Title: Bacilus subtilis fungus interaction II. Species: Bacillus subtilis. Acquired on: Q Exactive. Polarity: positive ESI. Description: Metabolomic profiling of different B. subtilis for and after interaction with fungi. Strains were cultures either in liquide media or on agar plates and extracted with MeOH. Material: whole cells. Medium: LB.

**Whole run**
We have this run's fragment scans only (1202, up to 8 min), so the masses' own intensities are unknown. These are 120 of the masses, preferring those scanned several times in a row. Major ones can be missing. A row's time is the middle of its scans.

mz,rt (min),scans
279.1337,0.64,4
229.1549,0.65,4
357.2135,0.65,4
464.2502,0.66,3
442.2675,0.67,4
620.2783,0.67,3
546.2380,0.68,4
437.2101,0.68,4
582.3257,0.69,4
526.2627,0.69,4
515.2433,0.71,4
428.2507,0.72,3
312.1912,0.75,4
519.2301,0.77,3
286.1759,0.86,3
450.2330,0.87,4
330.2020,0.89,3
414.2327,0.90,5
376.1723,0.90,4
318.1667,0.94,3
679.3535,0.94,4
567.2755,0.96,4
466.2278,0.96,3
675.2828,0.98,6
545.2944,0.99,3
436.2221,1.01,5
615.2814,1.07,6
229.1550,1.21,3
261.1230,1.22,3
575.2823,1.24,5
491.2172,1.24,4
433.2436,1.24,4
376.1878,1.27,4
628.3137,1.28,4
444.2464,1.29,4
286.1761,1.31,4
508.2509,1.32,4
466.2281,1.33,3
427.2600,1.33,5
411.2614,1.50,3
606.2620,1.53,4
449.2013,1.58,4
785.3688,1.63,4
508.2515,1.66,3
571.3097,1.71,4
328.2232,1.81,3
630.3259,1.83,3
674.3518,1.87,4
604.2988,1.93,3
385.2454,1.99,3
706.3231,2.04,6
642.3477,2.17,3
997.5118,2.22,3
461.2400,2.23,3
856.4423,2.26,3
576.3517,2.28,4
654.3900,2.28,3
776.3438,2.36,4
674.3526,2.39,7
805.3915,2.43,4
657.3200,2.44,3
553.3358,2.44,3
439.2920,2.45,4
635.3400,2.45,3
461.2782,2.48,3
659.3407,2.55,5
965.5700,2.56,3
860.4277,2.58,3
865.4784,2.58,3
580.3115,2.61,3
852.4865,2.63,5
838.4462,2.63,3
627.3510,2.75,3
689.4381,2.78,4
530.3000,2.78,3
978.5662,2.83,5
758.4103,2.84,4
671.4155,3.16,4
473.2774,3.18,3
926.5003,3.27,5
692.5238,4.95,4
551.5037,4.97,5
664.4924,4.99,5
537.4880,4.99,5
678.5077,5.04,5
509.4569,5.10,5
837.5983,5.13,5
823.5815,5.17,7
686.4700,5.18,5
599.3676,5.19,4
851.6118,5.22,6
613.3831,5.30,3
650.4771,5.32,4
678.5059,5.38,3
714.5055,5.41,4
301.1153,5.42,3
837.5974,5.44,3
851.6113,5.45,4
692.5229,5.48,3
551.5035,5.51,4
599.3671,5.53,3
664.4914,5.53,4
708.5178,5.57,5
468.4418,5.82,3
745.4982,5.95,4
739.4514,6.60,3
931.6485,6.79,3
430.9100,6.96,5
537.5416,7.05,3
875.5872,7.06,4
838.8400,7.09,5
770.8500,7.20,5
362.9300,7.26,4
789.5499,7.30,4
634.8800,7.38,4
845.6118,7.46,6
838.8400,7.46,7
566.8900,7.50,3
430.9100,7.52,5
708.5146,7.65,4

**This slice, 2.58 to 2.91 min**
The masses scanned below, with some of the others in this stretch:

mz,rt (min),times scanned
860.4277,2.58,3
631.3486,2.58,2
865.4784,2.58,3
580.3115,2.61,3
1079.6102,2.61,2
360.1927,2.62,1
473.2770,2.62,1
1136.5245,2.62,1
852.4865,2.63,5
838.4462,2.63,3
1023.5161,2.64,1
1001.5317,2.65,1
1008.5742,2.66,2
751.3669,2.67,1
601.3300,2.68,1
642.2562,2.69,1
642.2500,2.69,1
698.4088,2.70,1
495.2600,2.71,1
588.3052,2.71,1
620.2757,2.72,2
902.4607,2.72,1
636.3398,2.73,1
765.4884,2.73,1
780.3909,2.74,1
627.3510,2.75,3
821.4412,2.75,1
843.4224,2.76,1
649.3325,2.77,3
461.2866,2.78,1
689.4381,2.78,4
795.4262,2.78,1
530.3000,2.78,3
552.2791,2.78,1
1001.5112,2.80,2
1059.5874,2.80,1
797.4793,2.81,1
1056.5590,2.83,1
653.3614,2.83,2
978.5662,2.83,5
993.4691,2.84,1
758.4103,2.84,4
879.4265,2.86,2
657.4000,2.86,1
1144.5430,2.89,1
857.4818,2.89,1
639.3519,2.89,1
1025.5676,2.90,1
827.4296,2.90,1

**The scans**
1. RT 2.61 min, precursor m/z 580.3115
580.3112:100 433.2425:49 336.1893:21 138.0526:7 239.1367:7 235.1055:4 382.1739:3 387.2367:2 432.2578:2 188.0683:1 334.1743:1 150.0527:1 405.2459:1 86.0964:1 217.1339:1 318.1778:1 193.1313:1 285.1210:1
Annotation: [M+Na]+ of C29H43N5O6; probably CC(C)C(N)C(=O)NC(C(=O)N1CCCC1C(=O)N1CCCC1C(=O)NC(Cc1ccccc1)C(=O)O)C(C)C or a near isomer. (p = 0.78). Class: Polypeptides.
Fragment ions: 580.3112: C29H43N5NaO6+ precursor | 433.2425: C20H34N4NaO5+ loss of C9H9NO | 387.2367: C19H32N4NaO3+ loss of C10H11NO3 | 239.1367: C10H20N2NaO3+ | 235.1055: C10H16N2NaO3+ | 138.0526: C5H9NNaO2+

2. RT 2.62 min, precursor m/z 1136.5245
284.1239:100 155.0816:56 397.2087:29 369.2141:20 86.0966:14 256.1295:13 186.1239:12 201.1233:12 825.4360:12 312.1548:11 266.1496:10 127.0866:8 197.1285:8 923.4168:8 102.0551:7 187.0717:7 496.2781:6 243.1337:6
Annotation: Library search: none. Formula: undetermined. Small ions: 155.0816 C7H11N2O2+, 127.0866 C6H11N2O+, 102.0551 C4H8NO2+, 86.0966 C5H12N+.

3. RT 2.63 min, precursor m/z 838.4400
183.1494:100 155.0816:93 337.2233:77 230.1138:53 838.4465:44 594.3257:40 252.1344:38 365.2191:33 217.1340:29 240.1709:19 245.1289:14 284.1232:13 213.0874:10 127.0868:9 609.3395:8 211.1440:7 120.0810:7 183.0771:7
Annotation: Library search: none. Formula: undetermined. Small ions: 155.0816 C7H11N2O2+, 127.0868 C6H11N2O+, 120.0810 C8H10N+.

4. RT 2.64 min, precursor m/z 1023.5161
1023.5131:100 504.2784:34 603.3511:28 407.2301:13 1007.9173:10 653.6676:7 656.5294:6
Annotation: [M+Na]+ of C47H72N10O14; a weak lead is CC(C)CC(NC(=O)C(NC(=O)C1CCCN1C(=O)C(CCC(=O)O)NC(=O)C(CCC(N)=O)NC(=O)C(N)Cc1ccc(O)cc1)C(C)C)C(=O)NCC(=O)N1CCCC1C(=O)NC(C(=O)O)C(C)C or something close to it. (p = 0.67) Class: Carboxylic acids and derivatives. This ion alone may not settle the call.

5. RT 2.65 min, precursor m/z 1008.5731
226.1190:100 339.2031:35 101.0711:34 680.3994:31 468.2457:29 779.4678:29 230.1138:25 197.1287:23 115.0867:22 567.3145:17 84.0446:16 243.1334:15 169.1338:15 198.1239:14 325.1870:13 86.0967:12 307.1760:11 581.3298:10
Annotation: [M+H]+ of C46H77N11O14; a weak lead is CCC(C)C(NC(=O)C(CCC(=O)O)NC(=O)C(CC(C)C)NC(=O)C(CCC(N)=O)NC(=O)C1CCCN1C(=O)C(N)C(C)C)C(=O)NC(C(=O)N1CCCC1C(=O)NC(CC(N)=O)C(=O)O)C(C)C or something close to it. (p = 0.52).
Chance of each structure for C46H77N11O14 [M+H]+: 0.24 CCC(C)C(NC(=O)C(CCC(=O)O)NC(=O)C(CC(C)C)NC(=O)C(CCC(N)=O)NC(=O)C1CCCN1C(=O)C(N)C(C)C)C(=O)NC(C(=O)N1CCCC1C(=O)NC(CC(N)=O)C(=O)O)C(C)C | 0.76 something else
Fragment ions: 243.1334: C11H19N2O4+ | 230.1138: C9H16N3O4+ | 226.1190: C10H16N3O3+ | 198.1239: C9H16N3O2+ | 197.1287: C10H17N2O2+ | 169.1338: C9H17N2O+ | 115.0867: C5H11N2O+ | 101.0711: C4H9N2O+ | 86.0967: C5H12N+ | 84.0446: C4H6NO+

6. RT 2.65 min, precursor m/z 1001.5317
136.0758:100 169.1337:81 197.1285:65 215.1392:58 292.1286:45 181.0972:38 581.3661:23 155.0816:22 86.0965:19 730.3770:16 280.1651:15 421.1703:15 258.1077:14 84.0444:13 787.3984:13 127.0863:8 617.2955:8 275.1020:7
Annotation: Comes out with scan 4, and the two masses fit one molecule, C47H72N10O14, as [M+Na]+ there and [M+H]+ here. [M+H]+ of C47H72N10O14; probably CC(C)CC(NC(=O)C(NC(=O)C1CCCN1C(=O)C(CCC(=O)O)NC(=O)C(CCC(N)=O)NC(=O)C(N)Cc1ccc(O)cc1)C(C)C)C(=O)NCC(=O)N1CCCC1C(=O)NC(C(=O)O)C(C)C or a near isomer. (p = 0.70). Class: Carboxylic acids and derivatives.
Fragment ions: 292.1286: C14H18N3O4+ | 280.1651: C14H22N3O3+ | 275.1020: C14H15N2O4+ | 215.1392: C10H19N2O3+ | 197.1285: C10H17N2O2+ | 181.0972: C9H13N2O2+ | 169.1337: C9H17N2O+ | 155.0816: C7H11N2O2+ | 136.0758: C8H10NO+ | 127.0863: C6H11N2O+ | 86.0965: C5H12N+ | 84.0444: C4H6NO+

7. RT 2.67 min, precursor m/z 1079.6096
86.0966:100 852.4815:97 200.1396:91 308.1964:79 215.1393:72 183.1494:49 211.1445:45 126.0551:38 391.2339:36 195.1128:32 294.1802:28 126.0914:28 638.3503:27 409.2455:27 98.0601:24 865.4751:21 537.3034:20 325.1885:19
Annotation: [M+H]+ of C49H82N12O15; a weak lead is CCC(C)C(NC(=O)C(N)CC(N)=O)C(=O)N1CCCC1C(=O)N1CCCC1C(=O)NC(CC(C)C)C(=O)NC(C(=O)NC(CCC(N)=O)C(=O)NC(C(=O)N1CCCC1C(=O)NC(C(=O)O)C(C)C)C(C)O)C(C)O or something close to it. (p = 0.51).
Chance of each structure for C49H82N12O15 [M+H]+: 0.29 CCC(C)C(NC(=O)C(N)CC(N)=O)C(=O)N1CCCC1C(=O)N1CCCC1C(=O)NC(CC(C)C)C(=O)NC(C(=O)NC(CCC(N)=O)C(=O)NC(C(=O)N1CCCC1C(=O)NC(C(=O)O)C(C)C)C(C)O)C(C)O | 0.71 something else
Fragment ions: 308.1964: C16H26N3O3+ | 215.1393: C10H19N2O3+ | 211.1445: C11H19N2O2+ | 200.1396: C9H18N3O2+ | 195.1128: C10H15N2O2+ | 183.1494: C10H19N2O+ | 126.0914: C7H12NO+ | 126.0551: C6H8NO2+ | 98.0601: C5H8NO+ | 86.0966: C5H12N+

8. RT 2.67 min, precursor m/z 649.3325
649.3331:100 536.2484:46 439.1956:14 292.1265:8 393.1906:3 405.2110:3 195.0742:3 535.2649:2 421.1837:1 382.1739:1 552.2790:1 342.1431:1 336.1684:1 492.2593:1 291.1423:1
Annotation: [M+Na]+ of C32H46N6O7; probably Isoleucine, L-prolyl-phenylalanyl-prolylglycyl-prolyl-, CCC(C)C(NC(=O)C1CCCN1C(=O)CNC(=O)C1CCCN1C(=O)C(Cc1ccccc1)NC(=O)C1CCCN1)C(=O)O or a near isomer. (p = 0.70). Class: Polypeptides.
Fragment ions: 649.3331: C32H46N6NaO7+ precursor | 195.0742: C7H12N2NaO3+

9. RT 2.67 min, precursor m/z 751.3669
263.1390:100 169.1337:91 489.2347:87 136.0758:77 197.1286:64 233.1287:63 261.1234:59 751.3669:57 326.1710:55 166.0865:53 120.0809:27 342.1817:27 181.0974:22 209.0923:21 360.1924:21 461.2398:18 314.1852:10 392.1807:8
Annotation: [M+H]+ of C38H50N6O10; probably CC(C)C(NC(=O)C1CCCN1C(=O)C(N)Cc1ccc(O)cc1)C(=O)NC(CCC(=O)O)C(=O)N1CCCC1C(=O)NC(Cc1ccccc1)C(=O)O or a near isomer. (p = 0.79). Class: Carboxylic acids and derivatives.
Fragment ions: 751.3669: C38H51N6O10+ precursor | 489.2347: C24H33N4O7+ | 360.1924: C19H26N3O4+ | 342.1817: C19H24N3O3+ | 326.1710: C15H24N3O5+ | 263.1390: C14H19N2O3+ | 261.1234: C14H17N2O3+ | 233.1287: C13H17N2O2+ | 209.0923: C10H13N2O3+ | 197.1286: C10H17N2O2+ | 181.0974: C9H13N2O2+ | 169.1337: C9H17N2O+ | 166.0865: C9H12NO2+ | 136.0758: C8H10NO+ | 120.0809: C8H10N+

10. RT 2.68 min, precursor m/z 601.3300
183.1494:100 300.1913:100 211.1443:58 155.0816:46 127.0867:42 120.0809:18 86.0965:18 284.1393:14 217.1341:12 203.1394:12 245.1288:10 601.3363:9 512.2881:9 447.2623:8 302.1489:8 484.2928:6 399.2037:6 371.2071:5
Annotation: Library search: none. Formula: undetermined. Small ions: 155.0816 C7H11N2O2+, 127.0867 C6H11N2O+, 120.0809 C8H10N+, 86.0965 C5H12N+. Often a marker: 120.0809 (phenylalanine immonium), 86.0965 (leucine or isoleucine immonium); isomers are possible.

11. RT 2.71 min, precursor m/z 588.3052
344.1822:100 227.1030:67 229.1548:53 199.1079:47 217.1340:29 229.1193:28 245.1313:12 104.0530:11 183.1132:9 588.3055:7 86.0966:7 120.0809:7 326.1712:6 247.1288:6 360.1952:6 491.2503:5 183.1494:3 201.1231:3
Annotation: Ion C29H42N5O8+, likely [M+H]+ of C29H41N5O8; structure open. (p = 0.78).
Chance of each structure for C29H41N5O8 [M+H]+: 0.22 CC(C)C(NC(=O)C(CCC(=O)O)NC(=O)C1CCCN1C(=O)C(Cc1ccccc1)NC(=O)C1CCCN1)C(=O)O (in silico) | 0.78 something else
Fragment ions: 588.3055: C29H42N5O8+ precursor | 491.2503: C24H35N4O7+ loss of C5H7NO | 360.1952: C24H26NO2+ | 344.1822: C15H26N3O6+ | 326.1712: C15H24N3O5+ | 247.1288: C10H19N2O5+ | 229.1548: C11H21N2O3+ | 229.1193: C10H17N2O4+ | 227.1030: C10H15N2O4+ | 217.1340: C13H17N2O+ | 199.1079: C9H15N2O3+ | 183.1132: C9H15N2O2+ | 120.0809: C8H10N+ | 86.0966: C5H12N+

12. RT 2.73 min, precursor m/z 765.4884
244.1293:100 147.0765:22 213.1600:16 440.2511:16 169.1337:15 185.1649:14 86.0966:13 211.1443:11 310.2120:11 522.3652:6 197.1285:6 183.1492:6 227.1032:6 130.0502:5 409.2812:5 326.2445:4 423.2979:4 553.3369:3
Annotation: Ion C37H65N8O9+, likely [M+H]+ of C37H64N8O9; structure open. (p = 0.76).
Fragment ions: 440.2511: C20H34N5O6+ | 326.2445: C17H32N3O3+ | 310.2120: C16H28N3O3+ | 244.1293: C10H18N3O4+ | 213.1600: C11H21N2O2+ | 211.1443: C11H19N2O2+ | 197.1285: C10H17N2O2+ | 185.1649: C10H21N2O+ | 183.1492: C10H19N2O+ | 169.1337: C9H17N2O+ | 147.0765: C5H11N2O3+ | 130.0502: C5H8NO3+ | 86.0966: C5H12N+

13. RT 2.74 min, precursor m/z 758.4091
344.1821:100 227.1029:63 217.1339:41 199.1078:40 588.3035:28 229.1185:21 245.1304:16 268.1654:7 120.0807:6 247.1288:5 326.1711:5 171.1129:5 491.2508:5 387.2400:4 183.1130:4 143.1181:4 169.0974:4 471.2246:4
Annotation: Ion C37H56N7O10+, likely [M+H]+ of C37H55N7O10; structure open. (p = 0.85). Class: Carboxylic acids and derivatives.
Chance of each structure for C37H55N7O10 [M+H]+: 0.22 CC(NC(=O)C(N)C(C)C)C(=O)N1CCCC1C(=O)NC(Cc1ccccc1)C(=O)N1CCCC1C(=O)NC(CCC(=O)O)C(=O)NC(C(=O)O)C(C)C (in silico) | 0.78 something else
Fragment ions: 588.3035: C29H42N5O8+ loss of C8H14N2O2 | 491.2508: C24H35N4O7+ | 326.1711: C15H24N3O5+ | 268.1654: C13H22N3O3+ | 247.1288: C10H19N2O5+ | 229.1185: C10H17N2O4+ | 227.1029: C10H15N2O4+ | 217.1339: C13H17N2O+ | 199.1078: C9H15N2O3+ | 183.1130: C9H15N2O2+ | 171.1129: C8H15N2O2+ | 120.0807: C8H10N+

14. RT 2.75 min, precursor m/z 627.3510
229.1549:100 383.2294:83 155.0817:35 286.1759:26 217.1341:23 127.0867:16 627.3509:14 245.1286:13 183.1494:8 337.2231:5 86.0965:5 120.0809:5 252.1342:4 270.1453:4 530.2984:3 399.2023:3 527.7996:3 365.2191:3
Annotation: Appears at about the same time as scan 8, and the two masses fit one molecule, C32H46N6O7, as [M+Na]+ there and [M+H]+ here. [M+H]+ of C32H46N6O7; probably Isoleucine, L-prolyl-phenylalanyl-prolylglycyl-prolyl-, CCC(C)C(NC(=O)C1CCCN1C(=O)CNC(=O)C1CCCN1C(=O)C(Cc1ccccc1)NC(=O)C1CCCN1)C(=O)O or a near isomer. (p = 0.72). Class: Polypeptides.
Fragment ions: 627.3509: C32H47N6O7+ precursor | 383.2294: C18H31N4O5+ | 286.1759: C13H24N3O4+ | 252.1342: C12H18N3O3+ | 245.1286: C14H17N2O2+ | 229.1549: C11H21N2O3+ | 217.1341: C13H17N2O+ | 183.1494: C10H19N2O+ | 155.0817: C7H11N2O2+ | 127.0867: C6H11N2O+ | 120.0809: C8H10N+ | 86.0965: C5H12N+

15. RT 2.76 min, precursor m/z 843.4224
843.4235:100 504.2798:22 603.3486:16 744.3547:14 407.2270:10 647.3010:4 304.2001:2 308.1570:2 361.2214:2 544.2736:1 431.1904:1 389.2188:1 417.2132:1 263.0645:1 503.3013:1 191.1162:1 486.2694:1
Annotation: Tentative composition C38H60N8NaO12+. (p = 0.58).
Chance of each structure for C38H60N8O12 [M+Na]+: 0.10 CC(C)CC(NC(=O)C(NC(=O)C1CCCN1C(=O)C(CCC(=O)O)NC(=O)C1CCC(=O)N1)C(C)C)C(=O)NCC(=O)N1CCCC1C(=O)NC(C(=O)O)C(C)C (in silico) | 0.90 something else
Fragment ions: 843.4235: C38H60N8NaO12+ precursor | 304.2001: C15H27N3NaO2+

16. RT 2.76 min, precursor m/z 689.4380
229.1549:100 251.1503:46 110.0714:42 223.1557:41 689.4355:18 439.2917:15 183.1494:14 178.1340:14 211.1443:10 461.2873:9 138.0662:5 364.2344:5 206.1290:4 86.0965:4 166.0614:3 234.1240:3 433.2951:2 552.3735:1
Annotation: [M+H]+ of C34H56N8O7; a weak lead is CC(C)CC(NC(=O)C1CCCN1C(=O)C(CC(C)C)NC(=O)C1CCCN1C(=O)C(CC(C)C)NC(=O)C(N)Cc1cnc[nH]1)C(=O)O or something close to it. (p = 0.51).
Chance of each structure for C34H56N8O7 [M+H]+: 0.31 CC(C)CC(NC(=O)C1CCCN1C(=O)C(CC(C)C)NC(=O)C1CCCN1C(=O)C(CC(C)C)NC(=O)C(N)Cc1cnc[nH]1)C(=O)O | 0.04 CC(C)CC(N)C(=O)NC(Cc1cnc[nH]1)C(=O)NC(CC(C)C)C(=O)N1CCCC1C(=O)NC(CC(C)C)C(=O)N1CCCC1C(=O)O | 0.65 something else
Fragment ions: 689.4355: C34H57N8O7+ precursor | 461.2873: C23H37N6O4+ | 229.1549: C11H21N2O3+ | 223.1557: C11H19N4O+ | 211.1443: C11H19N2O2+ | 183.1494: C10H19N2O+ | 178.1340: C10H16N3+ | 138.0662: C6H8N3O+ | 110.0714: C5H8N3+

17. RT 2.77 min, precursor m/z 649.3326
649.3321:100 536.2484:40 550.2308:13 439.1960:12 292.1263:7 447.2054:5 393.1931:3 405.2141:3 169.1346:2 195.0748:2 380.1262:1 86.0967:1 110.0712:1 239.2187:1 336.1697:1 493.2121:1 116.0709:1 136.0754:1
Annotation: [M+Na]+ of C32H46N6O7; a weak lead is Isoleucine, L-prolyl-phenylalanyl-prolylglycyl-prolyl-, CCC(C)C(NC(=O)C1CCCN1C(=O)CNC(=O)C1CCCN1C(=O)C(Cc1ccccc1)NC(=O)C1CCCN1)C(=O)O or something close to it. (p = 0.56). Class: Polypeptides. A better scan would help confirm this.
Fragment ions: 649.3321: C32H46N6NaO7+ precursor | 195.0748: C7H12N2NaO3+ | 169.1346: C9H17N2O+

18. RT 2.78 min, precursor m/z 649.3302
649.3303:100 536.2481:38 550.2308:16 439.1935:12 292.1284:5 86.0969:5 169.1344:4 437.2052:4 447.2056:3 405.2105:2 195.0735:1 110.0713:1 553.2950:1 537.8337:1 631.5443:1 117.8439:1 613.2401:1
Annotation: [M+Na]+ of C32H46N6O7; a weak lead is Isoleucine, L-prolyl-phenylalanyl-prolylglycyl-prolyl-, CCC(C)C(NC(=O)C1CCCN1C(=O)CNC(=O)C1CCCN1C(=O)C(Cc1ccccc1)NC(=O)C1CCCN1)C(=O)O or something close to it. (p = 0.56). Class: Polypeptides. A better scan would help confirm this.
Fragment ions: 649.3303: C32H46N6NaO7+ precursor | 536.2481: C26H35N5NaO6+ loss of C6H11NO | 447.2056: C30H27N2O2+ | 169.1344: C9H17N2O+ | 86.0969: C5H12N+

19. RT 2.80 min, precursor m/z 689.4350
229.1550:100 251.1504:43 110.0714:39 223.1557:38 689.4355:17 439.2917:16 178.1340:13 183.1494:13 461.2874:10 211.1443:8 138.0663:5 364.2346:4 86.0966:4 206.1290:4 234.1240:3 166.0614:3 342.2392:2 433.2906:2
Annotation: [M+H]+ of C34H56N8O7; a weak lead is CC(C)CC(NC(=O)C1CCCN1C(=O)C(CC(C)C)NC(=O)C1CCCN1C(=O)C(CC(C)C)NC(=O)C(N)Cc1cnc[nH]1)C(=O)O or something close to it. (p = 0.51).
Chance of each structure for C34H56N8O7 [M+H]+: 0.31 CC(C)CC(NC(=O)C1CCCN1C(=O)C(CC(C)C)NC(=O)C1CCCN1C(=O)C(CC(C)C)NC(=O)C(N)Cc1cnc[nH]1)C(=O)O | 0.04 CC(C)CC(N)C(=O)NC(Cc1cnc[nH]1)C(=O)NC(CC(C)C)C(=O)N1CCCC1C(=O)NC(CC(C)C)C(=O)N1CCCC1C(=O)O | 0.65 something else
Fragment ions: 689.4355: C34H57N8O7+ precursor | 461.2874: C23H37N6O4+ | 229.1550: C11H21N2O3+ | 223.1557: C11H19N4O+ | 211.1443: C11H19N2O2+ | 183.1494: C10H19N2O+ | 178.1340: C10H16N3+ | 138.0663: C6H8N3O+ | 110.0714: C5H8N3+

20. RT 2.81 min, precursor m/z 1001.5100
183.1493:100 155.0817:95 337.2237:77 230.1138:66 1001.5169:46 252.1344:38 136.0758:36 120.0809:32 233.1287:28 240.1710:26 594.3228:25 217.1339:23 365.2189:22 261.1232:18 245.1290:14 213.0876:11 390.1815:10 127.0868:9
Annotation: [M+H]+ of C50H68N10O12; a weak lead is CCC(C)C(NC(=O)C1CCCN1C(=O)CNC(=O)C1CCCN1C(=O)C(Cc1ccccc1)NC(=O)C1CCCN1C(=O)C(N)Cc1ccc(O)cc1)C(=O)N1CCCC1C(=O)NC(CC(N)=O)C(=O)O or something close to it. (p = 0.52).
Chance of each structure for C50H68N10O12 [M+H]+: 0.39 CCC(C)C(NC(=O)C1CCCN1C(=O)CNC(=O)C1CCCN1C(=O)C(Cc1ccccc1)NC(=O)C1CCCN1C(=O)C(N)Cc1ccc(O)cc1)C(=O)N1CCCC1C(=O)NC(CC(N)=O)C(=O)O | 0.61 something else
Fragment ions: 1001.5169: C50H69N10O12+ precursor | 390.1815: C23H24N3O3+ | 261.1232: C14H17N2O3+ | 252.1344: C12H18N3O3+ | 245.1290: C14H17N2O2+ | 240.1710: C12H22N3O2+ | 233.1287: C13H17N2O2+ | 230.1138: C9H16N3O4+ | 217.1339: C13H17N2O+ | 183.1493: C10H19N2O+ | 155.0817: C7H11N2O2+ | 136.0758: C8H10NO+ | 127.0868: C6H11N2O+ | 120.0809: C8H10N+

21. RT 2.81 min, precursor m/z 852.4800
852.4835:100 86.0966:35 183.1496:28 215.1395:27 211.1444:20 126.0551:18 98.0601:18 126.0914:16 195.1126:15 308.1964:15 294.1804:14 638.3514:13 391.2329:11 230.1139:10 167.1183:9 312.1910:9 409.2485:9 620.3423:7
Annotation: Tentative composition C39H66N9O12+. (p = 0.56).
Fragment ions: 852.4835: C39H66N9O12+ precursor | 409.2485: C25H33N2O3+ | 308.1964: C16H26N3O3+ | 230.1139: C9H16N3O4+ | 215.1395: C10H19N2O3+ | 211.1444: C11H19N2O2+ | 195.1126: C10H15N2O2+ | 183.1496: C10H19N2O+ | 167.1183: C9H15N2O+ | 126.0914: C7H12NO+ | 126.0551: C6H8NO2+ | 98.0601: C5H8NO+ | 86.0966: C5H12N+

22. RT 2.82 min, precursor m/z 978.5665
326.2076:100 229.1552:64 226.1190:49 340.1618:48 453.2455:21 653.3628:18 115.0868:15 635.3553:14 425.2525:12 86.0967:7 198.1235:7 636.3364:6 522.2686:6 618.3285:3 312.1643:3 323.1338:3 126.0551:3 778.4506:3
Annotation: Ion C45H76N11O13+, likely [M+H]+ of C45H75N11O13; structure open. (p = 0.76).
Fragment ions: 229.1552: C11H21N2O3+ | 226.1190: C10H16N3O3+ | 198.1235: C9H16N3O2+ | 115.0868: C5H11N2O+ | 86.0967: C5H12N+

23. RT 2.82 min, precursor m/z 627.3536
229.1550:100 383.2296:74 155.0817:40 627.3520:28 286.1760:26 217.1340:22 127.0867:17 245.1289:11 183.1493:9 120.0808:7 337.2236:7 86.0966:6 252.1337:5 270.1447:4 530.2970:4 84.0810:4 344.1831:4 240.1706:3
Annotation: Elutes with scan 8, and the two masses fit one molecule, C32H46N6O7, as [M+Na]+ there and [M+H]+ here. [M+H]+ of C32H46N6O7; probably Isoleucine, L-prolyl-phenylalanyl-prolylglycyl-prolyl-, CCC(C)C(NC(=O)C1CCCN1C(=O)CNC(=O)C1CCCN1C(=O)C(Cc1ccccc1)NC(=O)C1CCCN1)C(=O)O or a near isomer. (p = 0.72). Class: Polypeptides.
Fragment ions: 627.3520: C32H47N6O7+ precursor | 383.2296: C18H31N4O5+ | 286.1760: C13H24N3O4+ | 270.1447: C12H20N3O4+ | 252.1337: C12H18N3O3+ | 245.1289: C14H17N2O2+ | 229.1550: C11H21N2O3+ | 217.1340: C13H17N2O+ | 183.1493: C10H19N2O+ | 155.0817: C7H11N2O2+ | 127.0867: C6H11N2O+ | 120.0808: C8H10N+ | 86.0966: C5H12N+

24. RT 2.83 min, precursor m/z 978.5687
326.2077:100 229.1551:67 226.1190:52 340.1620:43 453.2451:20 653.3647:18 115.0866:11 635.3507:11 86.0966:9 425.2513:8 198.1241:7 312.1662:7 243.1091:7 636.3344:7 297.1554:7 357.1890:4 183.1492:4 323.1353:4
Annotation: Ion C45H76N11O13+, likely [M+H]+ of C45H75N11O13; structure open. (p = 0.76).
Fragment ions: 243.1091: C9H15N4O4+ | 229.1551: C11H21N2O3+ | 226.1190: C10H16N3O3+ | 198.1241: C9H16N3O2+ | 183.1492: C10H19N2O+ | 115.0866: C5H11N2O+ | 86.0966: C5H12N+

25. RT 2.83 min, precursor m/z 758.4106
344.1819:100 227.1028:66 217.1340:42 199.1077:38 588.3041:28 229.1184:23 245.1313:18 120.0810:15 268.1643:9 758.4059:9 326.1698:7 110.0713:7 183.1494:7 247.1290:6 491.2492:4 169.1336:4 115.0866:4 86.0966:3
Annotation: Ion C37H56N7O10+, likely [M+H]+ of C37H55N7O10; structure open. (p = 0.82).
Chance of each structure for C37H55N7O10 [M+H]+: 0.15 CC(NC(=O)C(N)C(C)C)C(=O)N1CCCC1C(=O)NC(Cc1ccccc1)C(=O)N1CCCC1C(=O)NC(CCC(=O)O)C(=O)NC(C(=O)O)C(C)C (in silico) | 0.85 something else
Fragment ions: 758.4059: C37H56N7O10+ precursor | 588.3041: C29H42N5O8+ loss of C8H14N2O2 | 247.1290: C10H19N2O5+ | 229.1184: C10H17N2O4+ | 227.1028: C10H15N2O4+ | 217.1340: C13H17N2O+ | 199.1077: C9H15N2O3+ | 183.1494: C10H19N2O+ | 120.0810: C8H10N+ | 110.0713: C5H8N3+

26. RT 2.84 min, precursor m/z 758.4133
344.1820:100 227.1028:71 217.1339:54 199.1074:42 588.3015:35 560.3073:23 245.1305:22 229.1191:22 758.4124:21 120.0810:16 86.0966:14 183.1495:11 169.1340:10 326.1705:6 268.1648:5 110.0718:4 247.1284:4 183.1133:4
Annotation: Ion C37H56N7O10+, likely [M+H]+ of C37H55N7O10; structure open. (p = 0.80).
Chance of each structure for C37H55N7O10 [M+H]+: 0.15 CC(NC(=O)C(N)C(C)C)C(=O)N1CCCC1C(=O)NC(Cc1ccccc1)C(=O)N1CCCC1C(=O)NC(CCC(=O)O)C(=O)NC(C(=O)O)C(C)C (in silico) | 0.85 something else
Fragment ions: 758.4124: C37H56N7O10+ precursor | 326.1705: C15H24N3O5+ | 227.1028: C10H15N2O4+ | 217.1339: C13H17N2O+ | 199.1074: C9H15N2O3+ | 183.1495: C10H19N2O+ | 169.1340: C9H17N2O+ | 120.0810: C8H10N+ | 110.0718: C5H8N3+ | 86.0966: C5H12N+

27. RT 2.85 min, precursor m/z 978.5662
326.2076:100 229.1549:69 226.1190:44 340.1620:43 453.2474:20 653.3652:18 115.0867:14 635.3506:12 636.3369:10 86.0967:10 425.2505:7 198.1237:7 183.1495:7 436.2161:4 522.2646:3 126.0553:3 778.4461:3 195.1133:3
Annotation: Ion C45H76N11O13+, likely [M+H]+ of C45H75N11O13; structure open. (p = 0.76).
Fragment ions: 229.1549: C11H21N2O3+ | 226.1190: C10H16N3O3+ | 198.1237: C9H16N3O2+ | 183.1495: C10H19N2O+ | 115.0867: C5H11N2O+ | 86.0967: C5H12N+

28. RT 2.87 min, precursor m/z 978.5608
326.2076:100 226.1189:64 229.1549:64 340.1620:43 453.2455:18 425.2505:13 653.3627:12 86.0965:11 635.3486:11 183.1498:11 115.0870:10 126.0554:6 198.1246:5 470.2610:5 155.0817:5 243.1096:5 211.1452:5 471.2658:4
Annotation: Ion C45H76N11O13+, likely [M+H]+ of C45H75N11O13; structure open. (p = 0.75).
Fragment ions: 229.1549: C11H21N2O3+ | 226.1189: C10H16N3O3+ | 211.1452: C11H19N2O2+ | 198.1246: C9H16N3O2+ | 183.1498: C10H19N2O+ | 155.0817: C7H11N2O2+ | 126.0554: C6H8NO2+ | 115.0870: C5H11N2O+ | 86.0965: C5H12N+

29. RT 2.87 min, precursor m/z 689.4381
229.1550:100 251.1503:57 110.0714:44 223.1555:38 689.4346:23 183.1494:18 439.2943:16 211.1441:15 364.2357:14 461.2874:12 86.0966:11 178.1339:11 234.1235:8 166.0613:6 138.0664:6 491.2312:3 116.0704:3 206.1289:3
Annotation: [M+H]+ of C34H56N8O7; a weak lead is CC(C)CC(NC(=O)C1CCCN1C(=O)C(CC(C)C)NC(=O)C1CCCN1C(=O)C(CC(C)C)NC(=O)C(N)Cc1cnc[nH]1)C(=O)O or something close to it. (p = 0.51).
Chance of each structure for C34H56N8O7 [M+H]+: 0.31 CC(C)CC(NC(=O)C1CCCN1C(=O)C(CC(C)C)NC(=O)C1CCCN1C(=O)C(CC(C)C)NC(=O)C(N)Cc1cnc[nH]1)C(=O)O | 0.04 CC(C)CC(N)C(=O)NC(Cc1cnc[nH]1)C(=O)NC(CC(C)C)C(=O)N1CCCC1C(=O)NC(CC(C)C)C(=O)N1CCCC1C(=O)O | 0.65 something else
Fragment ions: 689.4346: C34H57N8O7+ precursor | 461.2874: C23H37N6O4+ | 364.2357: C18H30N5O3+ | 234.1235: C12H16N3O2+ | 229.1550: C11H21N2O3+ | 223.1555: C11H19N4O+ | 211.1441: C11H19N2O2+ | 183.1494: C10H19N2O+ | 178.1339: C10H16N3+ | 166.0613: C7H8N3O2+ | 138.0664: C6H8N3O+ | 110.0714: C5H8N3+ | 86.0966: C5H12N+

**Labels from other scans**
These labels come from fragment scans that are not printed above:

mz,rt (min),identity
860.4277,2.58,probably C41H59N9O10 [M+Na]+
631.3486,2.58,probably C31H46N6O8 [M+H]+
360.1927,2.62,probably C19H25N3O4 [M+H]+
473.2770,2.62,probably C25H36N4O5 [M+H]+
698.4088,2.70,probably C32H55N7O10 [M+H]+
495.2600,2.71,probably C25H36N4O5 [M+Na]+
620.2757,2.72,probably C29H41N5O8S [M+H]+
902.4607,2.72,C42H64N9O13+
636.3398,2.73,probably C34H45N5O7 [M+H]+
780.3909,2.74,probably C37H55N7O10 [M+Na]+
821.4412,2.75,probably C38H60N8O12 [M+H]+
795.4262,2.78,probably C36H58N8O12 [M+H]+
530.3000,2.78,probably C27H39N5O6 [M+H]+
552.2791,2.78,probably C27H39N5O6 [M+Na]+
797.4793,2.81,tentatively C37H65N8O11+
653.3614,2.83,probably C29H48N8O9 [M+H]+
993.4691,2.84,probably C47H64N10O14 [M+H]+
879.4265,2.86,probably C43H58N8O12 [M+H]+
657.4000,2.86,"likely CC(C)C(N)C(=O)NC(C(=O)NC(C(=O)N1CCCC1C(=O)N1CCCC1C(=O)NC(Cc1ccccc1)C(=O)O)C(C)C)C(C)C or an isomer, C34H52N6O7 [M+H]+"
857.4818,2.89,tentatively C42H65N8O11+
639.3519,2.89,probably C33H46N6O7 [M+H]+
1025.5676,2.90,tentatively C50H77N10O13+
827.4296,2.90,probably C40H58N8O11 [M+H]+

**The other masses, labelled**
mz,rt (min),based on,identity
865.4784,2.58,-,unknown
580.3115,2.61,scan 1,"likely CC(C)C(N)C(=O)NC(C(=O)N1CCCC1C(=O)N1CCCC1C(=O)NC(Cc1ccccc1)C(=O)O)C(C)C or an isomer, C29H43N5O6 [M+Na]+"
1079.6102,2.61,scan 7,"tentatively CCC(C)C(NC(=O)C(N)CC(N)=O)C(=O)N1CCCC1C(=O)N1CCCC1C(=O)NC(CC(C)C)C(=O)NC(C(=O)NC(CCC(N)=O)C(=O)NC(C(=O)N1CCCC1C(=O)NC(C(=O)O)C(C)C)C(C)O)C(C)O or an isomer, C49H82N12O15 [M+H]+"
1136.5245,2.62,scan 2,unknown
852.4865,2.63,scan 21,tentatively C39H66N9O12+
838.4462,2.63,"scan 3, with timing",probably [M+H]+ of the molecule that gives 860.4277 (C41H59N9O10)
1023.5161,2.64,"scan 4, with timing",probably [M+Na]+ of the molecule that gives 1001.5317 (C47H72N10O14)
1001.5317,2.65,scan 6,"likely CC(C)CC(NC(=O)C(NC(=O)C1CCCN1C(=O)C(CCC(=O)O)NC(=O)C(CCC(N)=O)NC(=O)C(N)Cc1ccc(O)cc1)C(C)C)C(=O)NCC(=O)N1CCCC1C(=O)NC(C(=O)O)C(C)C or an isomer, C47H72N10O14 [M+H]+"
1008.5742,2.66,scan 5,"tentatively CCC(C)C(NC(=O)C(CCC(=O)O)NC(=O)C(CC(C)C)NC(=O)C(CCC(N)=O)NC(=O)C1CCCN1C(=O)C(N)C(C)C)C(=O)NC(C(=O)N1CCCC1C(=O)NC(CC(N)=O)C(=O)O)C(C)C or an isomer, C46H77N11O14 [M+H]+"
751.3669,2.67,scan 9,"likely CC(C)C(NC(=O)C1CCCN1C(=O)C(N)Cc1ccc(O)cc1)C(=O)NC(CCC(=O)O)C(=O)N1CCCC1C(=O)NC(Cc1ccccc1)C(=O)O or an isomer, C38H50N6O10 [M+H]+"
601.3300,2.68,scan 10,unknown
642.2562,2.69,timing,probably [M+Na]+ of the molecule that gives 620.2757 (C29H41N5O8S)
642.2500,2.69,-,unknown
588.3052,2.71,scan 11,probably C29H41N5O8 [M+H]+
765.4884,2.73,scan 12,probably C37H64N8O9 [M+H]+
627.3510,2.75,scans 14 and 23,"likely Isoleucine, L-prolyl-phenylalanyl-prolylglycyl-prolyl- or an isomer, C32H46N6O7 [M+H]+"
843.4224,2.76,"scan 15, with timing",probably [M+Na]+ of the molecule that gives 821.4412 (C38H60N8O12)
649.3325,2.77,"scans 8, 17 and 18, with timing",probably [M+Na]+ of the molecule that gives 627.3510 (C32H46N6O7)
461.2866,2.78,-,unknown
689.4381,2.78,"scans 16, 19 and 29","tentatively CC(C)CC(NC(=O)C1CCCN1C(=O)C(CC(C)C)NC(=O)C1CCCN1C(=O)C(CC(C)C)NC(=O)C(N)Cc1cnc[nH]1)C(=O)O or an isomer, C34H56N8O7 [M+H]+"
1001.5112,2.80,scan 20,"tentatively CCC(C)C(NC(=O)C1CCCN1C(=O)CNC(=O)C1CCCN1C(=O)C(Cc1ccccc1)NC(=O)C1CCCN1C(=O)C(N)Cc1ccc(O)cc1)C(=O)N1CCCC1C(=O)NC(CC(N)=O)C(=O)O or an isomer, C50H68N10O12 [M+H]+"
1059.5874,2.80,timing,probably [2M+H]+ of the molecule that gives 552.2791 (C27H39N5O6)
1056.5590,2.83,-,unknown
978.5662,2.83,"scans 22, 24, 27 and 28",probably C45H75N11O13 [M+H]+
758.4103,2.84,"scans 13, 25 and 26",probably C37H55N7O10 [M+H]+
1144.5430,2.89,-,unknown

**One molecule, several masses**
- At 2.58 min, 2 masses probably come from one molecule, C41H59N9O10: 860.4277 [M+Na]+ and 838.4462 [M+H]+.
- At 2.65 min, 2 masses probably come from one molecule, likely CC(C)CC(NC(=O)C(NC(=O)C1CCCN1C(=O)C(CCC(=O)O)NC(=O)C(CCC(N)=O)NC(=O)C(N)Cc1ccc(O)cc1)C(C)C)C(=O)NCC(=O)N1CCCC1C(=O)NC(C(=O)O)C(C)C or an isomer (C47H72N10O14): 1001.5317 [M+H]+ and 1023.5161 [M+Na]+.
- At 2.72 min, 2 masses probably come from one molecule, C29H41N5O8S: 620.2757 [M+H]+ and 642.2562 [M+Na]+.
- At 2.75 min, 2 masses probably come from one molecule, likely Isoleucine, L-prolyl-phenylalanyl-prolylglycyl-prolyl- or an isomer (C32H46N6O7): 627.3510 [M+H]+ and 649.3325 [M+Na]+.
- At 2.75 min, 2 masses probably come from one molecule, C38H60N8O12: 821.4412 [M+H]+ and 843.4224 [M+Na]+.
- At 2.78 min, 2 masses probably come from one molecule, C27H39N5O6: 552.2791 [M+Na]+ and 1059.5874 [2M+H]+.